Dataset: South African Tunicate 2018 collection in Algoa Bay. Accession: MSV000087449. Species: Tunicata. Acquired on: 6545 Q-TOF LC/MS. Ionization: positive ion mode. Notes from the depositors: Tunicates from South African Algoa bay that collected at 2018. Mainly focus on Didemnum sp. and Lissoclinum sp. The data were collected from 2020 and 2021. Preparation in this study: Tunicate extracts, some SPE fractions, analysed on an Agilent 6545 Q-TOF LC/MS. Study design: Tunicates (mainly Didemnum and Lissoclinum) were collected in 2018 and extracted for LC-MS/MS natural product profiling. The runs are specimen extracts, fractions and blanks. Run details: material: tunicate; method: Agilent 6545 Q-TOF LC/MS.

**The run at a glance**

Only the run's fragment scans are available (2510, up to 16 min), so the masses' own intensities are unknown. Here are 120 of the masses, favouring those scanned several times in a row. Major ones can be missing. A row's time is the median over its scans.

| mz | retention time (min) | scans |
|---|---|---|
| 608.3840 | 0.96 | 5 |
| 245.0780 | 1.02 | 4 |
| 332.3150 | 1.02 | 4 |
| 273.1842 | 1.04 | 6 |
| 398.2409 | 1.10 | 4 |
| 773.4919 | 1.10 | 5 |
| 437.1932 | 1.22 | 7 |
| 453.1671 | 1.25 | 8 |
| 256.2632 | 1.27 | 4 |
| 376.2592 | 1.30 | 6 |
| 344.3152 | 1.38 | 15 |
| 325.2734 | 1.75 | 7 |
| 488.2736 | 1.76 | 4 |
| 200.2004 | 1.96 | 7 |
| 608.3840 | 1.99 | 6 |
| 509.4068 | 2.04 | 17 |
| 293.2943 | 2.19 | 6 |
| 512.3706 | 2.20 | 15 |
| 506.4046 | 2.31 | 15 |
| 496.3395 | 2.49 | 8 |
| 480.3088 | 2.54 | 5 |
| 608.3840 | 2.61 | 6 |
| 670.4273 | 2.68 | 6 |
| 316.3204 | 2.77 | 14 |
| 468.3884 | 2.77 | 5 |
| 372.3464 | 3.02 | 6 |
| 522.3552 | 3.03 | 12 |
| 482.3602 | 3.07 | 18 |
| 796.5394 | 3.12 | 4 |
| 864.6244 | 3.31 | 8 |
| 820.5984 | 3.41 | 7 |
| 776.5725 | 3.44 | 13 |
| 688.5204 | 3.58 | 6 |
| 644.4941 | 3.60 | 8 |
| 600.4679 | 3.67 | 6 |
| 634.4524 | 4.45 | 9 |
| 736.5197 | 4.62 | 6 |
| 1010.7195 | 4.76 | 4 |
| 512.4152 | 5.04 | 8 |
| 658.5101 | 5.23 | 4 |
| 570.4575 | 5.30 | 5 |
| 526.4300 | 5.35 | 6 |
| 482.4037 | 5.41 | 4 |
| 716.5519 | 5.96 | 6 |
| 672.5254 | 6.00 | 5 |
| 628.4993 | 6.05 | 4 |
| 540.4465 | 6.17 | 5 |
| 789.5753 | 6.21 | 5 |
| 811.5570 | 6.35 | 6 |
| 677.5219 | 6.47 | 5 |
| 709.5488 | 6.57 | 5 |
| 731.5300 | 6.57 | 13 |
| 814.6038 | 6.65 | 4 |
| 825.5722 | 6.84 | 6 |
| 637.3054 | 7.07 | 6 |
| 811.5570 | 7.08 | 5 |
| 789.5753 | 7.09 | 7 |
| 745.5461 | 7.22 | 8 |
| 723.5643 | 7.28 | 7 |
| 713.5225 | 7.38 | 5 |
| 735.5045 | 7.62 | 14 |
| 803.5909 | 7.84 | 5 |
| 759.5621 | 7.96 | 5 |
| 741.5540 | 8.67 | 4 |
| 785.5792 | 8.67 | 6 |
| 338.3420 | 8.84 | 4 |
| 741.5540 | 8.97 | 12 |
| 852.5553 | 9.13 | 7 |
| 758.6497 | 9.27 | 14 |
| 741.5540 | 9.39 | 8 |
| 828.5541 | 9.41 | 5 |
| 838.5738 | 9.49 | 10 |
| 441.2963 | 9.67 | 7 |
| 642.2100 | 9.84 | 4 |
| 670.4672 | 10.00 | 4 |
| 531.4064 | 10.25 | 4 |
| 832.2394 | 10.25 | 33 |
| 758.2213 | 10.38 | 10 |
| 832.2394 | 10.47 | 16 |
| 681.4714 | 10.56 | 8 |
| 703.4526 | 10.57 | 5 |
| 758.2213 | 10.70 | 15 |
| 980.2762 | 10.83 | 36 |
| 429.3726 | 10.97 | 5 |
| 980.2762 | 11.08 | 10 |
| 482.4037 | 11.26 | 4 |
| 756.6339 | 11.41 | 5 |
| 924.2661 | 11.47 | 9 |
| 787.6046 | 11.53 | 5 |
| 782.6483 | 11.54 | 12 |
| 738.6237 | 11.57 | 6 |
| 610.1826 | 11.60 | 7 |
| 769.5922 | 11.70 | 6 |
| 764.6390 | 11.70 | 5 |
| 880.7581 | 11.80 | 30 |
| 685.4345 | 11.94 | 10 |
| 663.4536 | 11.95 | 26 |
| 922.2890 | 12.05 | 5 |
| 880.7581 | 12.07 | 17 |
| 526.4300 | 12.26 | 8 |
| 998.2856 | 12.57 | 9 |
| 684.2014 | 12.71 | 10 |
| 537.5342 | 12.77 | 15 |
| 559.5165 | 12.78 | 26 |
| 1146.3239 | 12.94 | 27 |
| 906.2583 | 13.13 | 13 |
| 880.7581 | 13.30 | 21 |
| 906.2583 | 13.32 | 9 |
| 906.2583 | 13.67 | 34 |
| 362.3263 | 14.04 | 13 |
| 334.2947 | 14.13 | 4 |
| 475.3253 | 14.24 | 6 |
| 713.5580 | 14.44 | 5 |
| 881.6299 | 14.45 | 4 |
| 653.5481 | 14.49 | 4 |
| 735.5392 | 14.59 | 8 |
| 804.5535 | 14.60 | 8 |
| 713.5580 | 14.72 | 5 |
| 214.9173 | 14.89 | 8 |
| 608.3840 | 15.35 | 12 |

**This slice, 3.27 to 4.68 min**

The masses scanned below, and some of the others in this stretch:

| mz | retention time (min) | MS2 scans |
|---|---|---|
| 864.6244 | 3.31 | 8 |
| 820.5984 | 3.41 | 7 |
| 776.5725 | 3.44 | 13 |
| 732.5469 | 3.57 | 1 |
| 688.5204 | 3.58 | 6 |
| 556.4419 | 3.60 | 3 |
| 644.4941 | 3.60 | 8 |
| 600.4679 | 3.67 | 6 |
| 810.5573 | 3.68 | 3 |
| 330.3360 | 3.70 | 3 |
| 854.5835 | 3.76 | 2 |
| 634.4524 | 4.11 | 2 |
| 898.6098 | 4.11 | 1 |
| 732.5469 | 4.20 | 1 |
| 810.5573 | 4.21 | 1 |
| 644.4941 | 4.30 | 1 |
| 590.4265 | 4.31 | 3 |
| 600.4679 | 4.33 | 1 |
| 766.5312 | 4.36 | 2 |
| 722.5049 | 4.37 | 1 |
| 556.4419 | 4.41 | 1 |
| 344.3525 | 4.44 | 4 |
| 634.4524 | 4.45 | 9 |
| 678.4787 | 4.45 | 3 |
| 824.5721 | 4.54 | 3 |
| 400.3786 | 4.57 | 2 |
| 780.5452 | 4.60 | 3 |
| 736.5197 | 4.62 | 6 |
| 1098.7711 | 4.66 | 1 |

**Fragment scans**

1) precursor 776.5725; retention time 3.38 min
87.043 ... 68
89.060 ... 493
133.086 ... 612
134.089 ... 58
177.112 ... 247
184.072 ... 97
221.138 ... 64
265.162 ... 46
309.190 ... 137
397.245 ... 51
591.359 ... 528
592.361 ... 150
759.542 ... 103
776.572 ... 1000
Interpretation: Tentative composition C38H82NO14+. Confidence 0.50. Likely class: Organooxygen compounds.
Annotated peaks:
89.060 C4H9O2+
133.086 C6H13O3+
177.112 C8H17O4+
221.138 C10H21O5+
309.190 C14H29O7+
591.359 C26H55O14+
776.572 C38H82NO14+ precursor
Possible structures for C38H78O14 [M+NH4]+ (probability):
CCCCCCCCCCCCOCCOCCOCCOCCOCCOCCOCCOCCOCCOCCOCCOCCOCCO, p=42%
something else, p=58%

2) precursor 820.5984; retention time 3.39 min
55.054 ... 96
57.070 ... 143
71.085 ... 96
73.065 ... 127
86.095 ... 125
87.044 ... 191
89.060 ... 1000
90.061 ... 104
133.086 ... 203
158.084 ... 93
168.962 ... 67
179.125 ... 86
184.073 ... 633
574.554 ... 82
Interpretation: Small ions: 133.086 C6H13O3+, 89.060 C4H9O2+, 87.044 C4H7O2+, 86.095 C5H12N+, 73.065 C4H9O+, 71.085 C5H11+, 57.070 C4H9+, 55.054 C4H7+. Possible markers: 133.086 (polyethylene glycol unit), 89.060 (polyethylene glycol unit). No confident formula. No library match.

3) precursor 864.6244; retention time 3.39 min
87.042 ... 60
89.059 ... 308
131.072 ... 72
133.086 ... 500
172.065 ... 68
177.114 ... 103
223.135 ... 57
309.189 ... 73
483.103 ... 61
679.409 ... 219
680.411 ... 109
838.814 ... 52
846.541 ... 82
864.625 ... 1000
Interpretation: Tentative composition C42H90NO16+. Confidence 0.74.
Annotated peaks:
89.059 C4H9O2+
133.086 C6H13O3+
177.114 C11H15NO+•
223.135 C16H17N+•
309.189 C14H29O7+
679.409 C30H63O16+
864.625 C42H90NO16+ precursor

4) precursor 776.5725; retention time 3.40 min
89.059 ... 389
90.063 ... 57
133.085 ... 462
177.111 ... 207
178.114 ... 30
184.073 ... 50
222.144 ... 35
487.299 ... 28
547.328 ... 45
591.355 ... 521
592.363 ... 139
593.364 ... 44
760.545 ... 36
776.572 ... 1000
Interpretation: Tentative composition C38H82NO14+. Confidence 0.50. Likely class: Organooxygen compounds.
Annotated peaks:
89.059 C4H9O2+
133.085 C6H13O3+
177.111 C8H17O4+
591.355 C26H55O14+
760.545 C37H78NO14+ (CH4 lost)
776.572 C38H82NO14+ precursor
Possible structures for C38H78O14 [M+NH4]+ (probability):
CCCCCCCCCCCCOCCOCCOCCOCCOCCOCCOCCOCCOCCOCCOCCOCCOCCO, p=42%
something else, p=58%

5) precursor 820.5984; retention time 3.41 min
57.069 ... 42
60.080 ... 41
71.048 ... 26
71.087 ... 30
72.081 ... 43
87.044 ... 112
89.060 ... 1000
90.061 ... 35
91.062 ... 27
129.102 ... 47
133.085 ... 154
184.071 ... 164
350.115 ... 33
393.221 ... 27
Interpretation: Tentative composition C40H86NO15+. Confidence 0.61.
Annotated peaks:
87.044 C4H7O2+
89.060 C4H9O2+
133.085 C6H13O3+
Possible structures for C40H82O15 [M+NH4]+ (probability):
CCCCCCCCCCCCOCCOCCOCCOCCOCCOCCOCCOCCOCCOCCOCCOCCOCCOCCO, p=33%
something else, p=67%

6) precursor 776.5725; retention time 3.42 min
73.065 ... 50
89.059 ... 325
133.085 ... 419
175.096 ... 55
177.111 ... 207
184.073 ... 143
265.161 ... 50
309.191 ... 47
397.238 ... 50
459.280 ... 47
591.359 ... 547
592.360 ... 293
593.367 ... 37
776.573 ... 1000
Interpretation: Tentative composition C38H82NO14+. Confidence 0.50.
Annotated peaks:
73.065 C4H9O+
89.059 C4H9O2+
133.085 C6H13O3+
175.096 C8H15O4+
309.191 C14H29O7+
397.238 C25H33O4+
459.280 C20H43O11+
591.359 C26H55O14+
776.573 C38H82NO14+ precursor
Possible structures for C38H78O14 [M+NH4]+ (probability):
CCCCCCCCCCCCOCCOCCOCCOCCOCCOCCOCCOCCOCCOCCOCCOCCOCCO, p=42%
something else, p=58%

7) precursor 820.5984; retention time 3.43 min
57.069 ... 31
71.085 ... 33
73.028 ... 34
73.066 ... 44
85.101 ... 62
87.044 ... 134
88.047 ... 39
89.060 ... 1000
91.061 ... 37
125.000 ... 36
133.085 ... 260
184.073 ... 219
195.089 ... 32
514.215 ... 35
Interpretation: C40H86NO15+; most likely C40H82O15 as [M+NH4]+. No structure assigned. A better scan would help confirm this. Confidence 0.75.
Annotated peaks:
85.101 C6H13+
87.044 C4H7O2+
89.060 C4H9O2+
133.085 C6H13O3+
Possible structures for C40H82O15 [M+NH4]+ (probability):
CCCCCCCCCCCCOCCOCCOCCOCCOCCOCCOCCOCCOCCOCCOCCOCCOCCOCCO, p=19%
something else, p=81%

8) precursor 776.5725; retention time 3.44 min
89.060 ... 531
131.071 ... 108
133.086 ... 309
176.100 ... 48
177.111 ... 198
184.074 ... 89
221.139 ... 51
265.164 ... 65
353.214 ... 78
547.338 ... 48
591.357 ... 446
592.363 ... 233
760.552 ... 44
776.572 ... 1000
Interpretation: Tentative composition C38H82NO14+. Confidence 0.50.
Annotated peaks:
89.060 C4H9O2+
131.071 C6H11O3+
133.086 C6H13O3+
221.139 C10H21O5+
265.164 C12H25O6+
591.357 C26H55O14+
776.572 C38H82NO14+ precursor
Possible structures for C38H78O14 [M+NH4]+ (probability):
CCCCCCCCCCCCOCCOCCOCCOCCOCCOCCOCCOCCOCCOCCOCCOCCOCCO, p=42%
something else, p=58%

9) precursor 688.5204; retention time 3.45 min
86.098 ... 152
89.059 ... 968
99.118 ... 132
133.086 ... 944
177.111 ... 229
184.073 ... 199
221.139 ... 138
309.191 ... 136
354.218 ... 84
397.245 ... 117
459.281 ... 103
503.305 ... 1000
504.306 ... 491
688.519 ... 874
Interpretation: C34H74NO12+; most likely C34H70O12 as [M+NH4]+. No structure assigned. Confidence 0.72. Likely class: Organooxygen compounds.
Annotated peaks:
89.059 C4H9O2+
133.086 C6H13O3+
177.111 C8H17O4+
221.139 C10H21O5+
309.191 C14H29O7+
459.281 C20H43O11+
503.305 C22H47O12+
688.519 C34H74NO12+ precursor

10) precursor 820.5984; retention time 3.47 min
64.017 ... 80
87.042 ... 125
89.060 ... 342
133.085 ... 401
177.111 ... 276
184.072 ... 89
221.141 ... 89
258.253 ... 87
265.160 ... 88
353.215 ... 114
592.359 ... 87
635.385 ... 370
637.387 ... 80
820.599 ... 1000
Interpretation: Tentative composition C40H86NO15+. A better scan would help confirm this. Confidence 0.88.
Annotated peaks:
89.060 C4H9O2+
177.111 C8H17O4+
221.141 C13H19NO2+•
265.160 C19H21O+
353.215 C16H33O8+
635.385 C28H59O15+
820.599 C40H86NO15+ precursor

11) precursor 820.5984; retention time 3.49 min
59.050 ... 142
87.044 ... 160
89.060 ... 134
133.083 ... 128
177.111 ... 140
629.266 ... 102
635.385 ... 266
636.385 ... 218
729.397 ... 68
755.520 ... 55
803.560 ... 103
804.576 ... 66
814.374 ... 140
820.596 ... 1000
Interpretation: Tentative composition C40H86NO15+. A better scan would help confirm this.

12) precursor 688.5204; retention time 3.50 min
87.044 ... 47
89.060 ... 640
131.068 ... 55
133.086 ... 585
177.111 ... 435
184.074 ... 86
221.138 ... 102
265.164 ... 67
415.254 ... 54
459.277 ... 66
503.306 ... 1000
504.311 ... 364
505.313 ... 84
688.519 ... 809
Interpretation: C34H74NO12+; most likely C34H70O12 as [M+NH4]+. No structure assigned. Confidence 0.85. Likely class: Organooxygen compounds.
Annotated peaks:
87.044 C4H7O2+
89.060 C4H9O2+
133.086 C6H13O3+
177.111 C8H17O4+
221.138 C10H21O5+
265.164 C12H25O6+
415.254 C18H39O10+
459.277 C20H43O11+
503.306 C22H47O12+
688.519 C34H74NO12+ precursor
Possible structures for C34H70O12 [M+NH4]+ (probability):
CCCCCCCCCCCCOCCOCCOCCOCCOCCOCCOCCOCCOCCOCCOCCO, p=32%
CCCCCCCCCCC(C)OCCOCCOCCOCCOCCOCCOCCOCCOCCOCCOCCO (in silico), p=4%
something else, p=64%

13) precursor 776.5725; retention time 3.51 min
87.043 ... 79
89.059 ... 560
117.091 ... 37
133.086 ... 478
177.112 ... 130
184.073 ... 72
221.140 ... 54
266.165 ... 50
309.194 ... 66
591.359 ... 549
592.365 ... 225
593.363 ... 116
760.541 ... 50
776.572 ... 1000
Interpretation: Tentative composition C38H82NO14+. Confidence 0.50. Likely class: Organooxygen compounds.
Annotated peaks:
87.043 C4H7O2+
89.059 C4H9O2+
117.091 C6H13O2+
133.086 C6H13O3+
177.112 C8H17O4+
309.194 C17H27NO4+•
591.359 C26H55O14+
760.541 C37H78NO14+ (CH4 lost)
776.572 C38H82NO14+ precursor
Possible structures for C38H78O14 [M+NH4]+ (probability):
CCCCCCCCCCCCOCCOCCOCCOCCOCCOCCOCCOCCOCCOCCOCCOCCOCCO, p=42%
something else, p=58%

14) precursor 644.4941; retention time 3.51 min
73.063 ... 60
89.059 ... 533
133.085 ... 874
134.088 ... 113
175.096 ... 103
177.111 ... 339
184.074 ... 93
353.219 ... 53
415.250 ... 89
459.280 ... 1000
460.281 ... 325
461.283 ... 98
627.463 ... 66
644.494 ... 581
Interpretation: C32H70NO11+; most likely C32H66O11 as [M+NH4]+. No structure assigned. Confidence 0.85.
Annotated peaks:
89.059 C4H9O2+
133.085 C6H13O3+
175.096 C8H15O4+
177.111 C8H17O4+
459.280 C20H43O11+
644.494 C32H70NO11+ precursor
Possible structures for C32H66O11 [M+NH4]+ (probability):
CCCCCCCCCCCCOCCOCCOCCOCCOCCOCCOCCOCCOCCOCCO, p=20%
CC(C)CC(C)CC(CC(C)C)OCCOCCOCCOCCOCCOCCOCCOCCOCCOCCO, p=6%
CCCCCCCCCCC(C)OCCOCCOCCOCCOCCOCCOCCOCCOCCOCCO (in silico), p=4%
something else, p=70%

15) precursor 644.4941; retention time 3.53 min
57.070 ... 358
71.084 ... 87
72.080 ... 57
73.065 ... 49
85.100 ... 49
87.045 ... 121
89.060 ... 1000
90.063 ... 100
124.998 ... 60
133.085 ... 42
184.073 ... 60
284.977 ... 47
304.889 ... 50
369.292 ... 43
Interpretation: C32H70NO11+; most likely C32H66O11 as [M+NH4]+. No structure assigned. Confidence 0.91. Likely class: Organooxygen compounds.
Annotated peaks:
57.070 C4H9+
73.065 C4H9O+
85.100 C6H13+
87.045 C4H7O2+
89.060 C4H9O2+
133.085 C6H13O3+
Possible structures for C32H66O11 [M+NH4]+ (probability):
CCCCCCCCCCCCOCCOCCOCCOCCOCCOCCOCCOCCOCCOCCO, p=55%
something else, p=45%

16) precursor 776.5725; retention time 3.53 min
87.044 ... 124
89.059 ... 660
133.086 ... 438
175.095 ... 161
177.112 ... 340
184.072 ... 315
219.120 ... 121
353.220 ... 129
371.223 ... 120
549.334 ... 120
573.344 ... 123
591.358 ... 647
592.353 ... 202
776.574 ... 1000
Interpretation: Small ions: 89.059 C4H9O2+, 87.044 C4H7O2+. Possible markers: 89.059 (polyethylene glycol unit). No confident formula. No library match.

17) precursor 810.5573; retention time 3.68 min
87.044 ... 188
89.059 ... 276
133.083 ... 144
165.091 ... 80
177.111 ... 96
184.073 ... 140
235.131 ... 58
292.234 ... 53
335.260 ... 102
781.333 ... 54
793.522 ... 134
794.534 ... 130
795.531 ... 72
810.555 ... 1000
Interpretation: Small ions: 87.044 C4H7O2+. No confident formula. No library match.

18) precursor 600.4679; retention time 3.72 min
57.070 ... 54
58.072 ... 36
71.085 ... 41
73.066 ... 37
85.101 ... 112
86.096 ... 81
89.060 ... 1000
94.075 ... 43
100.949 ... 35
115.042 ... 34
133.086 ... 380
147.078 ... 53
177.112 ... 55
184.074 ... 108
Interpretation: The ion is C30H66NO10+. Confidence 0.99. Likely class: Organooxygen compounds.
Annotated peaks:
57.070 C4H9+
71.085 C5H11+
85.101 C6H13+
89.060 C4H9O2+
133.086 C6H13O3+
177.112 C8H17O4+

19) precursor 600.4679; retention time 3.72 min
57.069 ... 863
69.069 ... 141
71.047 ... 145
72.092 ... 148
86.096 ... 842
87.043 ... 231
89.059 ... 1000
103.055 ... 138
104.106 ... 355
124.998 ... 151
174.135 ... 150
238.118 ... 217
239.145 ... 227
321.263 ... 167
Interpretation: The ion is C30H66NO10+. Confidence 1.00.
Annotated peaks:
57.069 C4H9+
89.059 C4H9O2+
103.055 C8H7+
321.263 C17H37O5+

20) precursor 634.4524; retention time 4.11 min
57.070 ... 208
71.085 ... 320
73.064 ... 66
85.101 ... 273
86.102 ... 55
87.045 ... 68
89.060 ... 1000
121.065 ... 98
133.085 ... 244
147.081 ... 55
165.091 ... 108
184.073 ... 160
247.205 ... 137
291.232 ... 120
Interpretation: Tentative: Nonoxynol-9 (C33H60O10, [M+NH4]+), CCCCCCCCCc1ccc(OCCOCCOCCOCCOCCOCCOCCOCCOCCO)cc1, or a close isomer. Class: Phenol ethers.
Annotated peaks:
57.070 C4H9+
71.085 C5H11+
85.101 C6H13+
87.045 C4H7O2+
89.060 C4H9O2+
121.065 C8H9O+
133.085 C6H13O3+
147.081 C10H11O+
165.091 C10H13O2+
247.205 C17H27O+
291.232 C19H31O2+

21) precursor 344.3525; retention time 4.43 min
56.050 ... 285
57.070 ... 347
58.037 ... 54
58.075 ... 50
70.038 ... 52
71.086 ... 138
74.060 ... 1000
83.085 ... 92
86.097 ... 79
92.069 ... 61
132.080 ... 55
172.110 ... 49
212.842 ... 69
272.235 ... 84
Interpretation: C21H46NO2+; most likely C21H45NO2 as [M+H]+. No structure assigned. Confidence 0.93.
Annotated peaks:
56.050 C3H6N+
57.070 C4H9+
71.086 C5H11+
74.060 C3H8NO+
83.085 C6H11+

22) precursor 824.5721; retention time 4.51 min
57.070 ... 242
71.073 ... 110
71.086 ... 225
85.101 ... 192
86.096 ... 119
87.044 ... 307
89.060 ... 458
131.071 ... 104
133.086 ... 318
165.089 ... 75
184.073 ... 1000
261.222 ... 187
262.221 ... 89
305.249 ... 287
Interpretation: Small ions: 131.071 C6H11O3+, 89.060 C4H9O2+, 87.044 C4H7O2+, 86.096 C5H12N+, 85.101 C6H13+, 71.086 C5H11+, 57.070 C4H9+. Possible markers: 89.060 (polyethylene glycol unit). No confident formula. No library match.

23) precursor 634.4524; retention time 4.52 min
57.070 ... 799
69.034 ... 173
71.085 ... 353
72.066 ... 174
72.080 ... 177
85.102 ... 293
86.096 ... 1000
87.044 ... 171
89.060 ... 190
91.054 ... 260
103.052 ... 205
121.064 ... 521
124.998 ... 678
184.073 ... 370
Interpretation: Small ions: 91.054 C7H7+, 89.060 C4H9O2+, 87.044 C4H7O2+, 86.096 C5H12N+, 85.102 C6H13+, 72.080 C4H10N+, 71.085 C5H11+, 69.034 C4H5O+, 57.070 C4H9+. Possible markers: 91.054 (benzyl or tropylium), 89.060 (polyethylene glycol unit). No confident formula. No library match.

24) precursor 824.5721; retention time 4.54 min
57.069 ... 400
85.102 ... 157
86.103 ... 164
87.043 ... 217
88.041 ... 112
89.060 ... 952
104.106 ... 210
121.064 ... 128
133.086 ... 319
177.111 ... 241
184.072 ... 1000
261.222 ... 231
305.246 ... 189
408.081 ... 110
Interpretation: Small ions: 89.060 C4H9O2+, 87.043 C4H7O2+, 57.069 C4H9+. Possible markers: 89.060 (polyethylene glycol unit). No confident formula. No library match.

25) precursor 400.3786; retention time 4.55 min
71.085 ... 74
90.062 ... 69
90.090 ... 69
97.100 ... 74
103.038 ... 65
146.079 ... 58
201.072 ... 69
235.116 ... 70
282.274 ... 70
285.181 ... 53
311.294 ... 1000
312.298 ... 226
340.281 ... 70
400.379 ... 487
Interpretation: The ion is C24H50NO3+. Confidence 0.97.
Annotated peaks:
71.085 C5H11+
97.100 C7H13+
103.038 C4H7O3+
311.294 C20H39O2+ (C4H11NO lost)
400.379 C24H50NO3+ precursor

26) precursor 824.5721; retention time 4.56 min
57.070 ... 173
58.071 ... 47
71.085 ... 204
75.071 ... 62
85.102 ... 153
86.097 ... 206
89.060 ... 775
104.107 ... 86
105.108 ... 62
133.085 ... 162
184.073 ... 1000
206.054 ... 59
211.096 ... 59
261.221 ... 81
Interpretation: Small ions: 104.107 C5H14NO+, 89.060 C4H9O2+, 86.097 C5H12N+, 71.085 C5H11+, 57.070 C4H9+. Possible markers: 89.060 (polyethylene glycol unit). No confident formula. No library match.

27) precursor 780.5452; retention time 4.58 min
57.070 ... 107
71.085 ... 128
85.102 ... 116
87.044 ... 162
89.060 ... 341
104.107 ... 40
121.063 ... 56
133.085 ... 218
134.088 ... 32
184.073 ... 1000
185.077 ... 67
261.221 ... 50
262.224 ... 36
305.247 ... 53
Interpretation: Small ions: 89.060 C4H9O2+, 87.044 C4H7O2+, 85.102 C6H13+, 71.085 C5H11+, 57.070 C4H9+. Possible markers: 89.060 (polyethylene glycol unit). No confident formula. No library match.

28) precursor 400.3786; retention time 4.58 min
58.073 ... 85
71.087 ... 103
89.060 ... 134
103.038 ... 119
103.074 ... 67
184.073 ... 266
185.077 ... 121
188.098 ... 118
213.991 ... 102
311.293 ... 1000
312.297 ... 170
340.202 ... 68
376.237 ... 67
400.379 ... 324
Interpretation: The ion is C24H50NO3+. Confidence 0.91.
Annotated peaks:
311.293 C20H39O2+ (C4H11NO lost)
400.379 C24H50NO3+ precursor
Possible structures (probability):
Lauric anhydride, CCCCCCCCCCCC(=O)OC(=O)CCCCCCCCCCC as [M+NH4]+, p=11%
2-hydroxyethyl-dimethyl-(2-octadecanoyloxyethyl)azanium, CCCCCCCCCCCCCCCCCC(=O)OCC[N+](C)(C)CCO as [M]+, p=5%
something else, p=84%

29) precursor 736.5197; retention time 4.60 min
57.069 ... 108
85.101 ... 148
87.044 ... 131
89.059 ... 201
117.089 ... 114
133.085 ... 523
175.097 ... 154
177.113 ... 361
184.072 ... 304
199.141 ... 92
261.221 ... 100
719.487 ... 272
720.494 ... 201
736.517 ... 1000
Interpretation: Small ions: 89.059 C4H9O2+, 87.044 C4H7O2+, 85.101 C6H13+, 57.069 C4H9+. Possible markers: 89.059 (polyethylene glycol unit). No confident formula. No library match.

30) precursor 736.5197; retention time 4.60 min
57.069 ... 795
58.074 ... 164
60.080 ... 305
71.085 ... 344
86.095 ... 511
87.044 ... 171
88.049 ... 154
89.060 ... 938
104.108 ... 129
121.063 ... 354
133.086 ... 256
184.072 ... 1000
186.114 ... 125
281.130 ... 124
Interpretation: Small ions: 133.086 C6H13O3+, 104.108 C5H14NO+, 89.060 C4H9O2+, 87.044 C4H7O2+, 71.085 C5H11+, 60.080 C3H10N+, 57.069 C4H9+. Possible markers: 133.086 (polyethylene glycol unit), 89.060 (polyethylene glycol unit). No confident formula. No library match.

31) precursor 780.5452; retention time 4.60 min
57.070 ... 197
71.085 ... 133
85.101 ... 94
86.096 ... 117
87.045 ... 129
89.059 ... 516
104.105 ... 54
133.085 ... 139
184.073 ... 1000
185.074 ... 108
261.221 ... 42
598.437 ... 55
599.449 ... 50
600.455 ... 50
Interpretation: Small ions: 89.059 C4H9O2+, 87.045 C4H7O2+, 86.096 C5H12N+, 85.101 C6H13+, 57.070 C4H9+. Possible markers: 89.059 (polyethylene glycol unit). No confident formula. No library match.

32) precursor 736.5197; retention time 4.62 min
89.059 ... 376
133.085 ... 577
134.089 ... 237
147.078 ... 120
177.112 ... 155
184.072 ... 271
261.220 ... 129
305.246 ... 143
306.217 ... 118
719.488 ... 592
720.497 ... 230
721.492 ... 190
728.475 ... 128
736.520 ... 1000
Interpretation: Small ions: 89.059 C4H9O2+. Possible markers: 89.059 (polyethylene glycol unit). No confident formula. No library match.

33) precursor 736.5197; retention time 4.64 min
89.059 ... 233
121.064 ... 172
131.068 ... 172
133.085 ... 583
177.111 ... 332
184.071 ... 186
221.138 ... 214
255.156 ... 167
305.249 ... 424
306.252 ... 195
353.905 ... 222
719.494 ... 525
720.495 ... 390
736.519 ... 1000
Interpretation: Losses from the precursor: NH3 to 719.494. Small ions: 89.059 C4H9O2+. Possible markers: 89.059 (polyethylene glycol unit). No confident formula. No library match.

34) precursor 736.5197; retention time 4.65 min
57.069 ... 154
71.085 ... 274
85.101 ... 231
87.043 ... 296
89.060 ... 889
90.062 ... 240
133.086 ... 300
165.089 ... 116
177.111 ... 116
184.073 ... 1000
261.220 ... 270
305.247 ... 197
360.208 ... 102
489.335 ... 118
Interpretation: Small ions: 133.086 C6H13O3+, 89.060 C4H9O2+, 87.043 C4H7O2+, 85.101 C6H13+, 71.085 C5H11+, 57.069 C4H9+. Possible markers: 133.086 (polyethylene glycol unit), 89.060 (polyethylene glycol unit). No confident formula. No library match.

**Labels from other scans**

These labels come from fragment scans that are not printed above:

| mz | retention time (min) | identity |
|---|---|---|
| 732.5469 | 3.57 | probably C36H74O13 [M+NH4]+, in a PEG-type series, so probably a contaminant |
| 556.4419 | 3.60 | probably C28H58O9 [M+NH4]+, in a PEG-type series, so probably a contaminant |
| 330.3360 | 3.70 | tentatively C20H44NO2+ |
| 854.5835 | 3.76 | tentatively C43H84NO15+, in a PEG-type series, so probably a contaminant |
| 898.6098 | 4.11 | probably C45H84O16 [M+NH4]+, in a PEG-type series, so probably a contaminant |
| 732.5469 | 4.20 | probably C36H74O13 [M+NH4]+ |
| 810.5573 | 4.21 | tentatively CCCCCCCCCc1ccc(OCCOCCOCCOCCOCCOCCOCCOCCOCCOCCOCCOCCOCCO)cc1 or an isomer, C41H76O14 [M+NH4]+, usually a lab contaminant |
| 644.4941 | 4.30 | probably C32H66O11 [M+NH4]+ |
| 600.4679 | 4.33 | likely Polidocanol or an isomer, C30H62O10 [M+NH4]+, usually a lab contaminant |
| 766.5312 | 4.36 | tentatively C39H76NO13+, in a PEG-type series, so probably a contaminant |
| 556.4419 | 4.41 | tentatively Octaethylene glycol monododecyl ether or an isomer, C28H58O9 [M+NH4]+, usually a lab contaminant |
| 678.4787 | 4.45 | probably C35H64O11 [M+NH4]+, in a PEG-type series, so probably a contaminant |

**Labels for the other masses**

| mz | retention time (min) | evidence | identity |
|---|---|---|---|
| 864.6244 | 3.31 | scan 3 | tentatively C42H90NO16+, in a PEG-type series, so probably a contaminant |
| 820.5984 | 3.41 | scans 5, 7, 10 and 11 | probably C40H82O15 [M+NH4]+, in a PEG-type series, so probably a contaminant |
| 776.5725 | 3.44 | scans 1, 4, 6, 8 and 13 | tentatively C38H82NO14+, in a PEG-type series, so probably a contaminant |
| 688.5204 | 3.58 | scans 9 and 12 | probably C34H70O12 [M+NH4]+, in a PEG-type series, so probably a contaminant |
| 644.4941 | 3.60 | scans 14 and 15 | probably C32H66O11 [M+NH4]+, in a PEG-type series, so probably a contaminant |
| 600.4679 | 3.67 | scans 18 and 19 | C30H66NO10+, in a PEG-type series, so probably a contaminant |
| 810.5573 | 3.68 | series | probably a PEG-type polymer or detergent, one of a series 44.026 Da apart in neutral mass |
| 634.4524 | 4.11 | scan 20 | tentatively Nonoxynol-9 or an isomer, C33H60O10 [M+NH4]+, usually a lab contaminant |
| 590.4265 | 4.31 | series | probably a PEG-type polymer or detergent, one of a series 44.026 Da apart in neutral mass |
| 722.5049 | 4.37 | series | probably a PEG-type polymer or detergent, one of a series 44.026 Da apart in neutral mass |
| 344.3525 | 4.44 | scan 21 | probably C21H45NO2 [M+H]+ |
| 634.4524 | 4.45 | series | probably a PEG-type polymer or detergent, one of a series 44.026 Da apart in neutral mass |
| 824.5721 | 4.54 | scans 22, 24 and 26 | not assigned |
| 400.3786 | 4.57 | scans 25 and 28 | C24H50NO3+ |
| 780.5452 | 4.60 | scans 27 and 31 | not assigned |
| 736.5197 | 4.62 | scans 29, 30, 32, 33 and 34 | not assigned |
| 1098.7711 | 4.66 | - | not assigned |